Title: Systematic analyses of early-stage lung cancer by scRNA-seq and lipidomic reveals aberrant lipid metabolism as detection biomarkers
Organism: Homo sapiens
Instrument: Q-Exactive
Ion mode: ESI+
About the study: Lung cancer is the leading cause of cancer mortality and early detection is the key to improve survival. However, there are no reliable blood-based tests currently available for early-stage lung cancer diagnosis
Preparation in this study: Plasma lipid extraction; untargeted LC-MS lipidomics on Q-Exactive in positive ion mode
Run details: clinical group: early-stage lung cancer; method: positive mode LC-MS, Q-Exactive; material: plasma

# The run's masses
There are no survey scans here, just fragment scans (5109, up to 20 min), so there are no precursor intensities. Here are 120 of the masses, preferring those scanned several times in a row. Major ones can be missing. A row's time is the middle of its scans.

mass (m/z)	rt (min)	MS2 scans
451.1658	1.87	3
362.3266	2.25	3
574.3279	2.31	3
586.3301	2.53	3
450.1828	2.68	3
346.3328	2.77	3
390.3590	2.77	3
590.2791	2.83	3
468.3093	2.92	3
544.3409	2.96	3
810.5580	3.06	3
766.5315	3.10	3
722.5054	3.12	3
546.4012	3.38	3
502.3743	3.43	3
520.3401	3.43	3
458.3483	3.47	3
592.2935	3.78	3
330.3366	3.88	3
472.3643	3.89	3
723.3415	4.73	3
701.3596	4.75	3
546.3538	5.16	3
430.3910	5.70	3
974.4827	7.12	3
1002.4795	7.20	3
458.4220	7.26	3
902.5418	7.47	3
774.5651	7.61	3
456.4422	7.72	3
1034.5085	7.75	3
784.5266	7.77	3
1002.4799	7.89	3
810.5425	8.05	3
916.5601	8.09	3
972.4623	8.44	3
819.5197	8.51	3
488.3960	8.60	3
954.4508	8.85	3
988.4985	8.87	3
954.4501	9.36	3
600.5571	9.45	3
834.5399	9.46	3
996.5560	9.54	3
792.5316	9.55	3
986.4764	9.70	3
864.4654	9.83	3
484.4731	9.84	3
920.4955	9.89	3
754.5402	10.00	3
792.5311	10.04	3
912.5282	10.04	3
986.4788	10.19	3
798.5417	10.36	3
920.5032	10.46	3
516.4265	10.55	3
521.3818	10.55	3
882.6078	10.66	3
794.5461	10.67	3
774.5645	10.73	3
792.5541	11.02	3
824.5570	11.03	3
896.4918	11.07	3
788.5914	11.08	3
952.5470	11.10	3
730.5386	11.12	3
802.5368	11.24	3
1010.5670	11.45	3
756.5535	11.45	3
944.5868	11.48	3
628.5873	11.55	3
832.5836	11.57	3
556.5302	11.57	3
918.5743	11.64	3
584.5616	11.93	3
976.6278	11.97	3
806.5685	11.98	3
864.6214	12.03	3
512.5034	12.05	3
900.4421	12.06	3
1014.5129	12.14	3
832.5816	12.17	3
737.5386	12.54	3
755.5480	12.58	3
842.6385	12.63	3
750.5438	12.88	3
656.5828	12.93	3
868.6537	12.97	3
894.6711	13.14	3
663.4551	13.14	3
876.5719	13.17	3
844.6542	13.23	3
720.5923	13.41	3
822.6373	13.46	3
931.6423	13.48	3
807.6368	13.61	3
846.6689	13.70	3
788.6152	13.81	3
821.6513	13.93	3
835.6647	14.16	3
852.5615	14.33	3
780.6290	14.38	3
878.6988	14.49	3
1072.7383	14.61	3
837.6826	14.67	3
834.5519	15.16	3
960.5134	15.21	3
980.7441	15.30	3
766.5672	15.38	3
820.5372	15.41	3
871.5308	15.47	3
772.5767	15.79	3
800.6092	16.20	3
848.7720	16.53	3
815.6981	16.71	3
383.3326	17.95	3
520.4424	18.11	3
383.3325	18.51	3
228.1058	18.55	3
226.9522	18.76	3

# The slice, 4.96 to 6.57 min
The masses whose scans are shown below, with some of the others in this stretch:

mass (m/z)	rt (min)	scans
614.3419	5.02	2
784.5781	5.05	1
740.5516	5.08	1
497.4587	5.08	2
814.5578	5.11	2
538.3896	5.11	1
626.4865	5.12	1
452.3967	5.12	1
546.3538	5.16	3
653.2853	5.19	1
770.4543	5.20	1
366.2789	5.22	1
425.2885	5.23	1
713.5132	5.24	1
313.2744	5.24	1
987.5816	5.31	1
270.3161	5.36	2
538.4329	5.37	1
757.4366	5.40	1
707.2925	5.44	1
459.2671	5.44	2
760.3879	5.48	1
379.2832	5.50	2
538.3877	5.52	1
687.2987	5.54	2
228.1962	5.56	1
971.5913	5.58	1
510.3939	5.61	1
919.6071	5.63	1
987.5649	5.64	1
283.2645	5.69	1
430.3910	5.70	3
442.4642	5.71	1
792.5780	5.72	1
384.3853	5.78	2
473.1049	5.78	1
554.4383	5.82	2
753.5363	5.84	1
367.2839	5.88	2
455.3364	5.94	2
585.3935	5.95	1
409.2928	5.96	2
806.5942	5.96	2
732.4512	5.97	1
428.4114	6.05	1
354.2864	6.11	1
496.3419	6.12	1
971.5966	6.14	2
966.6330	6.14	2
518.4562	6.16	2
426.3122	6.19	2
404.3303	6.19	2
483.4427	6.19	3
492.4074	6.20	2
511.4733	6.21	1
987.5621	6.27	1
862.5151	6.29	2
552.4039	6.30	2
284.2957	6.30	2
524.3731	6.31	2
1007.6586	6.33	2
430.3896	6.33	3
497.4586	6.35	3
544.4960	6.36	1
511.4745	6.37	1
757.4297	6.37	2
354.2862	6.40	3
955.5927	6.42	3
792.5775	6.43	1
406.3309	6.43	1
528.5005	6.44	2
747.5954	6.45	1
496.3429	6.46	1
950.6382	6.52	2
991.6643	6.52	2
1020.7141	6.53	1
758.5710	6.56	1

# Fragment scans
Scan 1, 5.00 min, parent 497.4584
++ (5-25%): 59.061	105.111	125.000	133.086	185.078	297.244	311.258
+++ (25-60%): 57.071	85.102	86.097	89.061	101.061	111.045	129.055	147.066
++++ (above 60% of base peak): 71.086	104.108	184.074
Low-mass fragments fit 104.108 C5H14NO+, 89.061 C4H9O2+, 86.097 C5H12N+, 85.102 C6H13+, 71.086 C5H11+, 59.061 C2H7N2+, 57.071 C4H9+. Commonly read as 104.108 (choline), 89.061 (polyethylene glycol unit), though other structures fit. No confident formula. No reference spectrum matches.

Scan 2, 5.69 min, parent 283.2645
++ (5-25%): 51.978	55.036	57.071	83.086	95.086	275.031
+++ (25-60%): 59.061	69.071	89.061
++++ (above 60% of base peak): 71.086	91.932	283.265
C18H35O2+; most likely C18H34O2 as [M+H]+. No structure assigned.
Annotated peaks:
m/z 283.265 C18H35O2+ precursor
m/z 95.086 C7H11+ (C11H24O2 lost)
m/z 83.086 C6H11+
m/z 71.086 C5H11+
m/z 69.071 C5H9+
m/z 57.071 C4H9+
Structure candidates for C18H36O3 [M+H-H2O]+, most likely first:
10(S)-Hydroxyoctadecanoic acid, CCCCCCCCC(O)CCCCCCCCC(=O)O 0.15
something else 0.85

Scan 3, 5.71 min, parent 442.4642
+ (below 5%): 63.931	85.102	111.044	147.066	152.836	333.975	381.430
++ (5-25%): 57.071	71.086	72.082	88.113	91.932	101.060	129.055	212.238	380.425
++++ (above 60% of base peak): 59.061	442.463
Low-mass fragments fit 88.113 C5H14N+, 72.082 C4H10N+, 71.086 C5H11+, 59.061 C2H7N2+, 57.071 C4H9+. No confident formula. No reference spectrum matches.

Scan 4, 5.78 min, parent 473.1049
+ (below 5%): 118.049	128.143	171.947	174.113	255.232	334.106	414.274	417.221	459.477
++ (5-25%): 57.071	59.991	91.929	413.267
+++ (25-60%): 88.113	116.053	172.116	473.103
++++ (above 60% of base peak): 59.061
Low-mass fragments fit 88.113 C5H14N+, 59.061 C2H7N2+, 57.071 C4H9+. No confident formula. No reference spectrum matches.

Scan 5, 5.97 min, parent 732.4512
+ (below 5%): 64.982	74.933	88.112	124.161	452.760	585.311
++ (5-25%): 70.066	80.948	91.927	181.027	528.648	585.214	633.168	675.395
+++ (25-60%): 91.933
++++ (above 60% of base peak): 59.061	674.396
Low-mass fragments fit 70.066 C4H8N+, 59.061 C2H7N2+. Commonly read as 70.066 (proline immonium), though other structures fit. No confident formula. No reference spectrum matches.

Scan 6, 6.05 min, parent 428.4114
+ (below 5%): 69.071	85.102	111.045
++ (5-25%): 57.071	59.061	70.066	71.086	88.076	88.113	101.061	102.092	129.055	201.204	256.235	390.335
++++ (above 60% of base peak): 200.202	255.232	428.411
Low-mass fragments fit 88.113 C5H14N+, 88.076 C4H10NO+, 85.102 C6H13+, 71.086 C5H11+, 70.066 C4H8N+, 69.071 C5H9+, 59.061 C2H7N2+, 57.071 C4H9+. No confident formula. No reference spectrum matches.

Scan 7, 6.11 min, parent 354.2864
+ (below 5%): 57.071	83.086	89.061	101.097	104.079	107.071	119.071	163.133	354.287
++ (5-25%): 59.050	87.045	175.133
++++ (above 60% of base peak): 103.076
C17H40NO6+; most likely C17H36O6 as [M+NH4]+. No structure assigned. Likely class: Organooxygen compounds.
Annotated peaks:
m/z 354.287 C17H40NO6+ precursor
m/z 175.133 C9H19O3+
m/z 103.076 C5H11O2+
m/z 87.045 C4H7O2+
m/z 59.050 C3H7O+
Structure candidates for C17H36O6 [M+NH4]+, most likely first:
CCCCOCCOCCOCOCCOCCOCCCC 0.42
something else 0.58

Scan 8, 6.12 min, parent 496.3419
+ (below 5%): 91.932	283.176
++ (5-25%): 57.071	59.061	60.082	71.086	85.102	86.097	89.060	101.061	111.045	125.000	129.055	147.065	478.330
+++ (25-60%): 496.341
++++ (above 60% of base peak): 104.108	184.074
Level 3: LPC 16:0 | C24H50NO7P | [M+H]+.
Annotated peaks:
m/z 496.341 C24H51NO7P+ precursor
m/z 478.330 C24H49NO6P+ (H2O lost)
m/z 184.074 C5H15NO4P+
m/z 147.065 C6H11O4+
m/z 129.055 C6H9O3+
m/z 125.000 C2H6O4P+
m/z 111.045 C6H7O2+
m/z 104.108 C5H14NO+
m/z 101.061 C5H9O2+
m/z 86.097 C5H12N+
m/z 85.102 C6H13+
m/z 71.086 C5H11+
m/z 60.082 C3H10N+
m/z 57.071 C4H9+

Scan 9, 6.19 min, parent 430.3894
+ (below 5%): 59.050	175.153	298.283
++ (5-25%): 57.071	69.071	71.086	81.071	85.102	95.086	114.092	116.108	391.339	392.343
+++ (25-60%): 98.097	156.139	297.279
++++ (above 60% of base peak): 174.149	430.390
C25H52NO4+; most likely C25H51NO4 as [M+H]+. No structure assigned.
Annotated peaks:
m/z 430.390 C25H52NO4+ precursor
m/z 297.279 C19H37O2+ (C6H15NO2 lost)
m/z 174.149 C9H20NO2+
m/z 156.139 C9H18NO+
m/z 116.108 C6H14NO+
m/z 114.092 C6H12NO+
m/z 98.097 C6H12N+
m/z 95.086 C7H11+
m/z 85.102 C6H13+
m/z 81.071 C6H9+
m/z 71.086 C5H11+
m/z 69.071 C5H9+
m/z 59.050 C3H7O+
m/z 57.071 C4H9+
Structure candidates for C25H51NO4 [M+H]+, most likely first:
CCCCCCCCCCCCCCCC(=O)OC(C)CN(CC(C)O)CC(C)O (in silico) 0.19
something else 0.81

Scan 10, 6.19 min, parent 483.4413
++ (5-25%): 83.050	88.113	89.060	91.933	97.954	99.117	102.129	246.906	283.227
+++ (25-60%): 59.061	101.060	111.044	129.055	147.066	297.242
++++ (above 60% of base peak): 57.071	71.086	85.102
C30H59O4+; most likely C30H58O4 as [M+H]+. No structure assigned.
Annotated peaks:
m/z 297.242 C18H33O3+ (C12H26O lost)
m/z 283.227 C17H31O3+
m/z 147.066 C6H11O4+
m/z 129.055 C6H9O3+
m/z 111.044 C6H7O2+
m/z 101.060 C5H9O2+
m/z 99.117 C7H15+
m/z 85.102 C6H13+
m/z 83.050 C5H7O+
m/z 71.086 C5H11+
m/z 57.071 C4H9+
Structure candidates for C30H58O4 [M+H]+, most likely first:
bis(10-methylundecyl) hexanedioate, CC(C)CCCCCCCCCOC(=O)CCCCC(=O)OCCCCCCCCCC(C)C 0.24
didodecyl hexanedioate, CCCCCCCCCCCCOC(=O)CCCCC(=O)OCCCCCCCCCCCC 0.09
bis(2-ethyldecyl) hexanedioate, CCCCCCCCC(CC)COC(=O)CCCCC(=O)OCC(CC)CCCCCCCC 0.05
bis(2-butyloctyl) hexanedioate, CCCCCCC(CCCC)COC(=O)CCCCC(=O)OCC(CCCC)CCCCCC 0.04
something else 0.58

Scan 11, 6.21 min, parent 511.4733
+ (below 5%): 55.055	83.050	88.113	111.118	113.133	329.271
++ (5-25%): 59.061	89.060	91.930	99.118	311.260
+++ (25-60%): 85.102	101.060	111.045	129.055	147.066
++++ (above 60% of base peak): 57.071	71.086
Ion formula C32H63O4+; adduct and structure open.
Annotated peaks:
m/z 311.260 C19H35O3+
m/z 147.066 C6H11O4+
m/z 129.055 C6H9O3+
m/z 111.045 C6H7O2+
m/z 101.060 C5H9O2+
m/z 99.118 C7H15+
m/z 85.102 C6H13+
m/z 83.050 C5H7O+
m/z 71.086 C5H11+
m/z 57.071 C4H9+
m/z 55.055 C4H7+

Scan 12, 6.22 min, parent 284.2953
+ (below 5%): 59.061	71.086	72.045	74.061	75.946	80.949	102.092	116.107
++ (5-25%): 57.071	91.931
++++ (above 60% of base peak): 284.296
Ion formula C18H38NO+; adduct and structure open. Possibly formed in the source.
Annotated peaks:
m/z 284.296 C18H38NO+ precursor
m/z 116.107 C6H14NO+ (C12H24 lost)
m/z 102.092 C5H12NO+ (C13H26 lost)
m/z 74.061 C3H8NO+
m/z 72.045 C3H6NO+
m/z 71.086 C5H11+
m/z 57.071 C4H9+

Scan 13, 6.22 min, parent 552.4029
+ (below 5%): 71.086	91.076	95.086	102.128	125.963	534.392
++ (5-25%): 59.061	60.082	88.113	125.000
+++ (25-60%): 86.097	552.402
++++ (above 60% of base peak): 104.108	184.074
[M+H]+ of LPC 20:0, C28H58NO7P (rule-based lipid annotation). Branching and the place of the chain on the backbone are not determined.
Annotated peaks:
m/z 552.402 C28H59NO7P+ precursor
m/z 184.074 C5H15NO4P+
m/z 125.000 C2H6O4P+
m/z 104.108 C5H14NO+
m/z 88.113 C5H14N+
m/z 86.097 C5H12N+
m/z 60.082 C3H10N+

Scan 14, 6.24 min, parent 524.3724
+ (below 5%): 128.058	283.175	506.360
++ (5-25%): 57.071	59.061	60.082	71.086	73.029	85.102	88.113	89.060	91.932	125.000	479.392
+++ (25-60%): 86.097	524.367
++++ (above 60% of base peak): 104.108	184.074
Fragments are those of a lysophosphatidylcholine. Mass fits LPC 18:0, C26H54NO7P, as [M+H]+.
Annotated peaks:
m/z 506.360 C26H53NO6P+ (H2O lost)
m/z 184.074 C5H15NO4P+
m/z 125.000 C2H6O4P+
m/z 104.108 C5H14NO+
m/z 88.113 C5H14N+
m/z 86.097 C5H12N+
m/z 85.102 C6H13+
m/z 73.029 C3H5O2+
m/z 71.086 C5H11+
m/z 60.082 C3H10N+
m/z 57.071 C4H9+

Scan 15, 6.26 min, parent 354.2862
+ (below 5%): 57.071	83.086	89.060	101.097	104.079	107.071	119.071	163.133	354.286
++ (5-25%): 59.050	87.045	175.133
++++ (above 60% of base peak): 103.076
C17H40NO6+; most likely C17H36O6 as [M+NH4]+. No structure assigned.
Annotated peaks:
m/z 354.286 C17H40NO6+ precursor
m/z 175.133 C9H19O3+
m/z 103.076 C5H11O2+
m/z 87.045 C4H7O2+
m/z 59.050 C3H7O+
Structure candidates for C17H36O6 [M+NH4]+, most likely first:
CCCCOCCOCCOCOCCOCCOCCCC 0.42
something else 0.58

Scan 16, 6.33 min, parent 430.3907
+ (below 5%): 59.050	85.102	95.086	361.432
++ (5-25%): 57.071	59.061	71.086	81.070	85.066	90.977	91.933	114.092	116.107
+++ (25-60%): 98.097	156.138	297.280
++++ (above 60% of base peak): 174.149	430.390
C25H52NO4+; most likely C25H51NO4 as [M+H]+. No structure assigned. Likely class: Fatty Acyls.
Annotated peaks:
m/z 430.390 C25H52NO4+ precursor
m/z 297.280 C19H37O2+ (C6H15NO2 lost)
m/z 174.149 C9H20NO2+
m/z 156.138 C9H18NO+
m/z 116.107 C6H14NO+
m/z 114.092 C6H12NO+
m/z 98.097 C6H12N+
m/z 95.086 C7H11+
m/z 85.102 C6H13+
m/z 85.066 C5H9O+
m/z 81.070 C6H9+
m/z 71.086 C5H11+
m/z 59.050 C3H7O+
m/z 57.071 C4H9+
Structure candidates for C25H51NO4 [M+H]+, most likely first:
CCCCCCCCCCCCCCCC(=O)OC(C)CN(CC(C)O)CC(C)O (in silico) 0.19
something else 0.81

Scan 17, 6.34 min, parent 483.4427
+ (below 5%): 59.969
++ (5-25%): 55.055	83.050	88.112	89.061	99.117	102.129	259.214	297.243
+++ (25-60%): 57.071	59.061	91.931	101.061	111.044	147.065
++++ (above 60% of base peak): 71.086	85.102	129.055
C30H59O4+; most likely C30H58O4 as [M+H]+. No structure assigned.
Annotated peaks:
m/z 297.243 C18H33O3+ (C12H26O lost)
m/z 147.065 C6H11O4+
m/z 129.055 C6H9O3+
m/z 111.044 C6H7O2+
m/z 101.061 C5H9O2+
m/z 99.117 C7H15+
m/z 85.102 C6H13+
m/z 83.050 C5H7O+
m/z 71.086 C5H11+
m/z 57.071 C4H9+
m/z 55.055 C4H7+
Structure candidates for C30H58O4 [M+H]+, most likely first:
bis(10-methylundecyl) hexanedioate, CC(C)CCCCCCCCCOC(=O)CCCCC(=O)OCCCCCCCCCC(C)C 0.24
didodecyl hexanedioate, CCCCCCCCCCCCOC(=O)CCCCC(=O)OCCCCCCCCCCCC 0.09
bis(2-ethyldecyl) hexanedioate, CCCCCCCCC(CC)COC(=O)CCCCC(=O)OCC(CC)CCCCCCCC 0.05
bis(2-butyloctyl) hexanedioate, CCCCCCC(CCCC)COC(=O)CCCCC(=O)OCC(CCCC)CCCCCC 0.04
something else 0.58

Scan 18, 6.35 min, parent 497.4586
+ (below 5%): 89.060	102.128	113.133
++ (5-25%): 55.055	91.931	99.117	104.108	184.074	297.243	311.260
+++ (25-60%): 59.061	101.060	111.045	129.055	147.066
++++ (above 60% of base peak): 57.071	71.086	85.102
Ion formula C31H61O4+; adduct and structure open. Likely class: Fatty Acyls.
Annotated peaks:
m/z 311.260 C19H35O3+ (C12H26O lost)
m/z 297.243 C18H33O3+
m/z 147.066 C6H11O4+
m/z 129.055 C6H9O3+
m/z 113.133 C8H17+
m/z 111.045 C6H7O2+
m/z 101.060 C5H9O2+
m/z 99.117 C7H15+
m/z 85.102 C6H13+
m/z 71.086 C5H11+
m/z 57.071 C4H9+
m/z 55.055 C4H7+

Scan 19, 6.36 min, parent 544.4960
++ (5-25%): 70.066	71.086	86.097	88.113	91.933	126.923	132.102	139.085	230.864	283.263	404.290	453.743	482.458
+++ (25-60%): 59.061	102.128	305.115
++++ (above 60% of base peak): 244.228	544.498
Low-mass fragments fit 102.128 C6H16N+, 88.113 C5H14N+, 86.097 C5H12N+, 71.086 C5H11+, 70.066 C4H8N+, 59.061 C2H7N2+. No confident formula. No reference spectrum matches.

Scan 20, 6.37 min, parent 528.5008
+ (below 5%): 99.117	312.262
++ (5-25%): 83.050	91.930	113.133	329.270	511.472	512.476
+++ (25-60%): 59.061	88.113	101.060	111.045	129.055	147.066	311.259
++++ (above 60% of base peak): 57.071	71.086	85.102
Ion formula C32H66NO4+; adduct and structure open. Likely class: Fatty Acyls.
Annotated peaks:
m/z 511.472 C32H63O4+ (NH3 lost)
m/z 329.270 C19H37O4+ (C13H29N lost)
m/z 147.066 C6H11O4+
m/z 129.055 C6H9O3+
m/z 113.133 C8H17+
m/z 111.045 C6H7O2+
m/z 101.060 C5H9O2+
m/z 99.117 C7H15+
m/z 85.102 C6H13+
m/z 83.050 C5H7O+
m/z 71.086 C5H11+
m/z 57.071 C4H9+

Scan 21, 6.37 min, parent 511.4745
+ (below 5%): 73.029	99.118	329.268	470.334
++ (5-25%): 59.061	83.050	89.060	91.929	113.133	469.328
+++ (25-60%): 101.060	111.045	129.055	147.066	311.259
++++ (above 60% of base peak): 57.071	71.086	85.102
Ion formula C32H63O4+; adduct and structure open. Likely class: Fatty Acyls.
Annotated peaks:
m/z 329.268 C19H37O4+ (C13H26 lost)
m/z 311.259 C19H35O3+
m/z 147.066 C6H11O4+
m/z 129.055 C6H9O3+
m/z 113.133 C8H17+
m/z 111.045 C6H7O2+
m/z 101.060 C5H9O2+
m/z 99.118 C7H15+
m/z 85.102 C6H13+
m/z 83.050 C5H7O+
m/z 73.029 C3H5O2+
m/z 71.086 C5H11+
m/z 57.071 C4H9+

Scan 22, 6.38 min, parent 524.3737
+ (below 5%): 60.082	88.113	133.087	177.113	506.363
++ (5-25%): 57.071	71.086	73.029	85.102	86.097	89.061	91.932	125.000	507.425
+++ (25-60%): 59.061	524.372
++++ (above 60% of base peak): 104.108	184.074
Lipid: LPC 18:0 (C26H54NO7P, [M+H]+).
Annotated peaks:
m/z 524.372 C26H55NO7P+ precursor
m/z 184.074 C5H15NO4P+
m/z 125.000 C2H6O4P+
m/z 104.108 C5H14NO+
m/z 88.113 C5H14N+
m/z 86.097 C5H12N+
m/z 85.102 C6H13+
m/z 73.029 C3H5O2+
m/z 71.086 C5H11+
m/z 57.071 C4H9+

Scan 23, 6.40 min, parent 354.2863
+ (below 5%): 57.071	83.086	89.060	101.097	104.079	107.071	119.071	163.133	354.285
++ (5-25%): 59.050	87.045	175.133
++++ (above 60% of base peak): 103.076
C17H40NO6+; most likely C17H36O6 as [M+NH4]+. No structure assigned.
Annotated peaks:
m/z 354.285 C17H40NO6+ precursor
m/z 175.133 C9H19O3+
m/z 103.076 C5H11O2+
m/z 87.045 C4H7O2+
m/z 59.050 C3H7O+
Structure candidates for C17H36O6 [M+NH4]+, most likely first:
CCCCOCCOCCOCOCCOCCOCCCC 0.42
something else 0.58

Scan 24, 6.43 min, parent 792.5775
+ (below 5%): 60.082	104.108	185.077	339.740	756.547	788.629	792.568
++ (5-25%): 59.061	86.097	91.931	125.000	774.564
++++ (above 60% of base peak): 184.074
[M+H]+ of PC 34:1;O2, C42H82NO10P.
Annotated peaks:
m/z 774.564 C42H81NO9P+ (H2O lost)
m/z 184.074 C5H15NO4P+
m/z 125.000 C2H6O4P+
m/z 86.097 C5H12N+

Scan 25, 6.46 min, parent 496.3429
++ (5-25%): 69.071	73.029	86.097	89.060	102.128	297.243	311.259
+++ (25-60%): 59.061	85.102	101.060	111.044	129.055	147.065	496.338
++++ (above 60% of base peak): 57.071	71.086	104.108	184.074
Lipid: LPC 16:0 (C24H50NO7P, [M+H]+).
Annotated peaks:
m/z 496.338 C24H51NO7P+ precursor
m/z 311.259 C19H35O3+
m/z 297.243 C18H33O3+
m/z 184.074 C5H15NO4P+
m/z 147.065 C6H11O4+
m/z 129.055 C6H9O3+
m/z 111.044 C6H7O2+
m/z 104.108 C5H14NO+
m/z 102.128 C6H16N+
m/z 101.060 C5H9O2+
m/z 86.097 C5H12N+
m/z 85.102 C6H13+
m/z 73.029 C3H5O2+
m/z 71.086 C5H11+
m/z 69.071 C5H9+
m/z 57.071 C4H9+

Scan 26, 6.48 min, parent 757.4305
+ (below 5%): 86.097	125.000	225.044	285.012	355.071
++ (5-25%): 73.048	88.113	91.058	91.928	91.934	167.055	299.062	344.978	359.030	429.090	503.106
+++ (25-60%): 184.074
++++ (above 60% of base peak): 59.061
Low-mass fragments fit 88.113 C5H14N+, 59.061 C2H7N2+. No confident formula. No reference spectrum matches.

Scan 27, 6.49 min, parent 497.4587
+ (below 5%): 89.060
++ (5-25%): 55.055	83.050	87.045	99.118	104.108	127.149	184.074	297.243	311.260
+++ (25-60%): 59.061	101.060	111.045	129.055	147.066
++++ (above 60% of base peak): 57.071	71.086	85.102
Ion formula C31H61O4+; adduct and structure open.
Annotated peaks:
m/z 311.260 C19H35O3+ (C12H26O lost)
m/z 297.243 C18H33O3+
m/z 147.066 C6H11O4+
m/z 129.055 C6H9O3+
m/z 127.149 C9H19+
m/z 111.045 C6H7O2+
m/z 101.060 C5H9O2+
m/z 99.118 C7H15+
m/z 87.045 C4H7O2+
m/z 85.102 C6H13+
m/z 83.050 C5H7O+
m/z 71.086 C5H11+
m/z 57.071 C4H9+
m/z 55.055 C4H7+

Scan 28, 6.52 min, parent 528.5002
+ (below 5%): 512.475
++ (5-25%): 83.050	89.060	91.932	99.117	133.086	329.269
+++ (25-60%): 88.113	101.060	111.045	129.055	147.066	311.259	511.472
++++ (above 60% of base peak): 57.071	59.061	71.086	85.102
Ion formula C32H66NO4+; adduct and structure open.
Annotated peaks:
m/z 511.472 C32H63O4+ (NH3 lost)
m/z 329.269 C19H37O4+ (C13H29N lost)
m/z 147.066 C6H11O4+
m/z 129.055 C6H9O3+
m/z 111.045 C6H7O2+
m/z 101.060 C5H9O2+
m/z 99.117 C7H15+
m/z 85.102 C6H13+
m/z 83.050 C5H7O+
m/z 71.086 C5H11+
m/z 57.071 C4H9+

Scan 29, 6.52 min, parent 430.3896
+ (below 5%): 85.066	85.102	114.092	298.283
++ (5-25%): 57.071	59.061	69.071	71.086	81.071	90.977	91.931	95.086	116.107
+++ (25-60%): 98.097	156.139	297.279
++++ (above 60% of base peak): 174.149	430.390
C25H52NO4+; most likely C25H51NO4 as [M+H]+. No structure assigned.
Annotated peaks:
m/z 430.390 C25H52NO4+ precursor
m/z 297.279 C19H37O2+ (C6H15NO2 lost)
m/z 174.149 C9H20NO2+
m/z 156.139 C9H18NO+
m/z 116.107 C6H14NO+
m/z 114.092 C6H12NO+
m/z 98.097 C6H12N+
m/z 95.086 C7H11+
m/z 85.102 C6H13+
m/z 85.066 C5H9O+
m/z 81.071 C6H9+
m/z 71.086 C5H11+
m/z 69.071 C5H9+
m/z 57.071 C4H9+
Structure candidates for C25H51NO4 [M+H]+, most likely first:
CCCCCCCCCCCCCCCC(=O)OC(C)CN(CC(C)O)CC(C)O (in silico) 0.19
something else 0.81

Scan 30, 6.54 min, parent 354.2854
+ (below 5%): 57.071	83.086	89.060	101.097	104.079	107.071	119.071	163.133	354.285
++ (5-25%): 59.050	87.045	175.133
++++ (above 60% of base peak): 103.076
C17H40NO6+; most likely C17H36O6 as [M+NH4]+. No structure assigned.
Annotated peaks:
m/z 354.285 C17H40NO6+ precursor
m/z 175.133 C9H19O3+
m/z 103.076 C5H11O2+
m/z 87.045 C4H7O2+
m/z 59.050 C3H7O+
Structure candidates for C17H36O6 [M+NH4]+, most likely first:
CCCCOCCOCCOCOCCOCCOCCCC 0.42
something else 0.58

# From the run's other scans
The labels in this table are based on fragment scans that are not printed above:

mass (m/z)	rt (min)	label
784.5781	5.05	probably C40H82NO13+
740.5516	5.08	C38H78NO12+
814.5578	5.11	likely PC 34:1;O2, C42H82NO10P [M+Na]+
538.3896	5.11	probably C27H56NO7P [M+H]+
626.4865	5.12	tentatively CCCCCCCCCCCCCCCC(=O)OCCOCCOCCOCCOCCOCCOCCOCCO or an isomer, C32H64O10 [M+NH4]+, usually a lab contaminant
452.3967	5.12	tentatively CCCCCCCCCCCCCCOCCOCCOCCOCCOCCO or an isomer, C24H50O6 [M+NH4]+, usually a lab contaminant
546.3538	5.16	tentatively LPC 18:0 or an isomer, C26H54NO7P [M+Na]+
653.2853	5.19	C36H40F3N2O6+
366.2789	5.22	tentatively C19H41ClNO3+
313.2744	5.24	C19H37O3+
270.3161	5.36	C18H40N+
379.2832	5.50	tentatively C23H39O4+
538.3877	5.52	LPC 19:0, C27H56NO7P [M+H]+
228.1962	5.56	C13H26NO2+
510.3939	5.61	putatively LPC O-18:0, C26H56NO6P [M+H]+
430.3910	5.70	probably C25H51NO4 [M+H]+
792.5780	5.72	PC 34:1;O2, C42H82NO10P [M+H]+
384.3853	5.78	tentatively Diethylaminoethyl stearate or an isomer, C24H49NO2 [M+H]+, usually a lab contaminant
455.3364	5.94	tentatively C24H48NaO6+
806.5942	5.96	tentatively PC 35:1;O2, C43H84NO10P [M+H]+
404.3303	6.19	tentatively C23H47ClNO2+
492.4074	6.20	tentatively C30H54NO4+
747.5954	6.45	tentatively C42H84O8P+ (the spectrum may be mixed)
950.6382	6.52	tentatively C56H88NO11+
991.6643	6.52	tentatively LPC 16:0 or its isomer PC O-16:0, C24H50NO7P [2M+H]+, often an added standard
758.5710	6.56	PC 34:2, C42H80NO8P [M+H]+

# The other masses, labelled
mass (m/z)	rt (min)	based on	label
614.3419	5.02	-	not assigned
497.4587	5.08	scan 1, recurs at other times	not assigned (perhaps background, or a peak's tail)
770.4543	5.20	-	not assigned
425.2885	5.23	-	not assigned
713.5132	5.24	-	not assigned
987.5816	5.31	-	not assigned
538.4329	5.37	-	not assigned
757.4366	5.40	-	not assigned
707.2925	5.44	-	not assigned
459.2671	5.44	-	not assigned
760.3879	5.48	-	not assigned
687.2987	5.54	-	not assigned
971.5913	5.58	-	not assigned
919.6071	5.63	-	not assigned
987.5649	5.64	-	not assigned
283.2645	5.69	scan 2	probably C18H34O2 [M+H]+
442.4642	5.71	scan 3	not assigned
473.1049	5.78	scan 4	not assigned
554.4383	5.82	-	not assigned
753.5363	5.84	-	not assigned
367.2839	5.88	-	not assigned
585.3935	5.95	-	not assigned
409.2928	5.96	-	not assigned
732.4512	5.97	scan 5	not assigned
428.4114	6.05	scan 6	not assigned
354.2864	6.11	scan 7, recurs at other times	probably C17H36O6 [M+NH4]+ (perhaps background, or a peak's tail)
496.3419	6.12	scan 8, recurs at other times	LPC 16:0, C24H50NO7P [M+H]+ (perhaps background, or a peak's tail)
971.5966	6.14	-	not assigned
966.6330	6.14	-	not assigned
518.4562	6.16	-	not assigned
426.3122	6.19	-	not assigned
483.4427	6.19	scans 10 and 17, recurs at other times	probably C30H58O4 [M+H]+ (perhaps background, or a peak's tail)
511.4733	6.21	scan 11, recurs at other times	C32H63O4+ (perhaps background, or a peak's tail)
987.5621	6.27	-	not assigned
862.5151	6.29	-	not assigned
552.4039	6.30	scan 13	LPC 20:0, C28H58NO7P [M+H]+
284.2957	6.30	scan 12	C18H38NO+
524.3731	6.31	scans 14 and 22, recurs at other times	LPC 18:0, C26H54NO7P [M+H]+ (perhaps background, or a peak's tail)
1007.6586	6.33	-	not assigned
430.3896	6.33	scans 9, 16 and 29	probably C25H51NO4 [M+H]+
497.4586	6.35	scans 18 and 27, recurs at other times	C31H61O4+ (perhaps background, or a peak's tail)
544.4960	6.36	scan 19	not assigned
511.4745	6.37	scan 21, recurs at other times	C32H63O4+ (perhaps background, or a peak's tail)
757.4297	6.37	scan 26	not assigned
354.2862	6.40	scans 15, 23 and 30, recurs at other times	probably C17H36O6 [M+NH4]+ (perhaps background, or a peak's tail)
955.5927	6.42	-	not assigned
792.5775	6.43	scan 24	PC 34:1;O2, C42H82NO10P [M+H]+
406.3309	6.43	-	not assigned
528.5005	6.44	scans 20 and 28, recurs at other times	C32H66NO4+ (perhaps background, or a peak's tail)
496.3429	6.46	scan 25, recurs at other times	LPC 16:0, C24H50NO7P [M+H]+ (perhaps background, or a peak's tail)
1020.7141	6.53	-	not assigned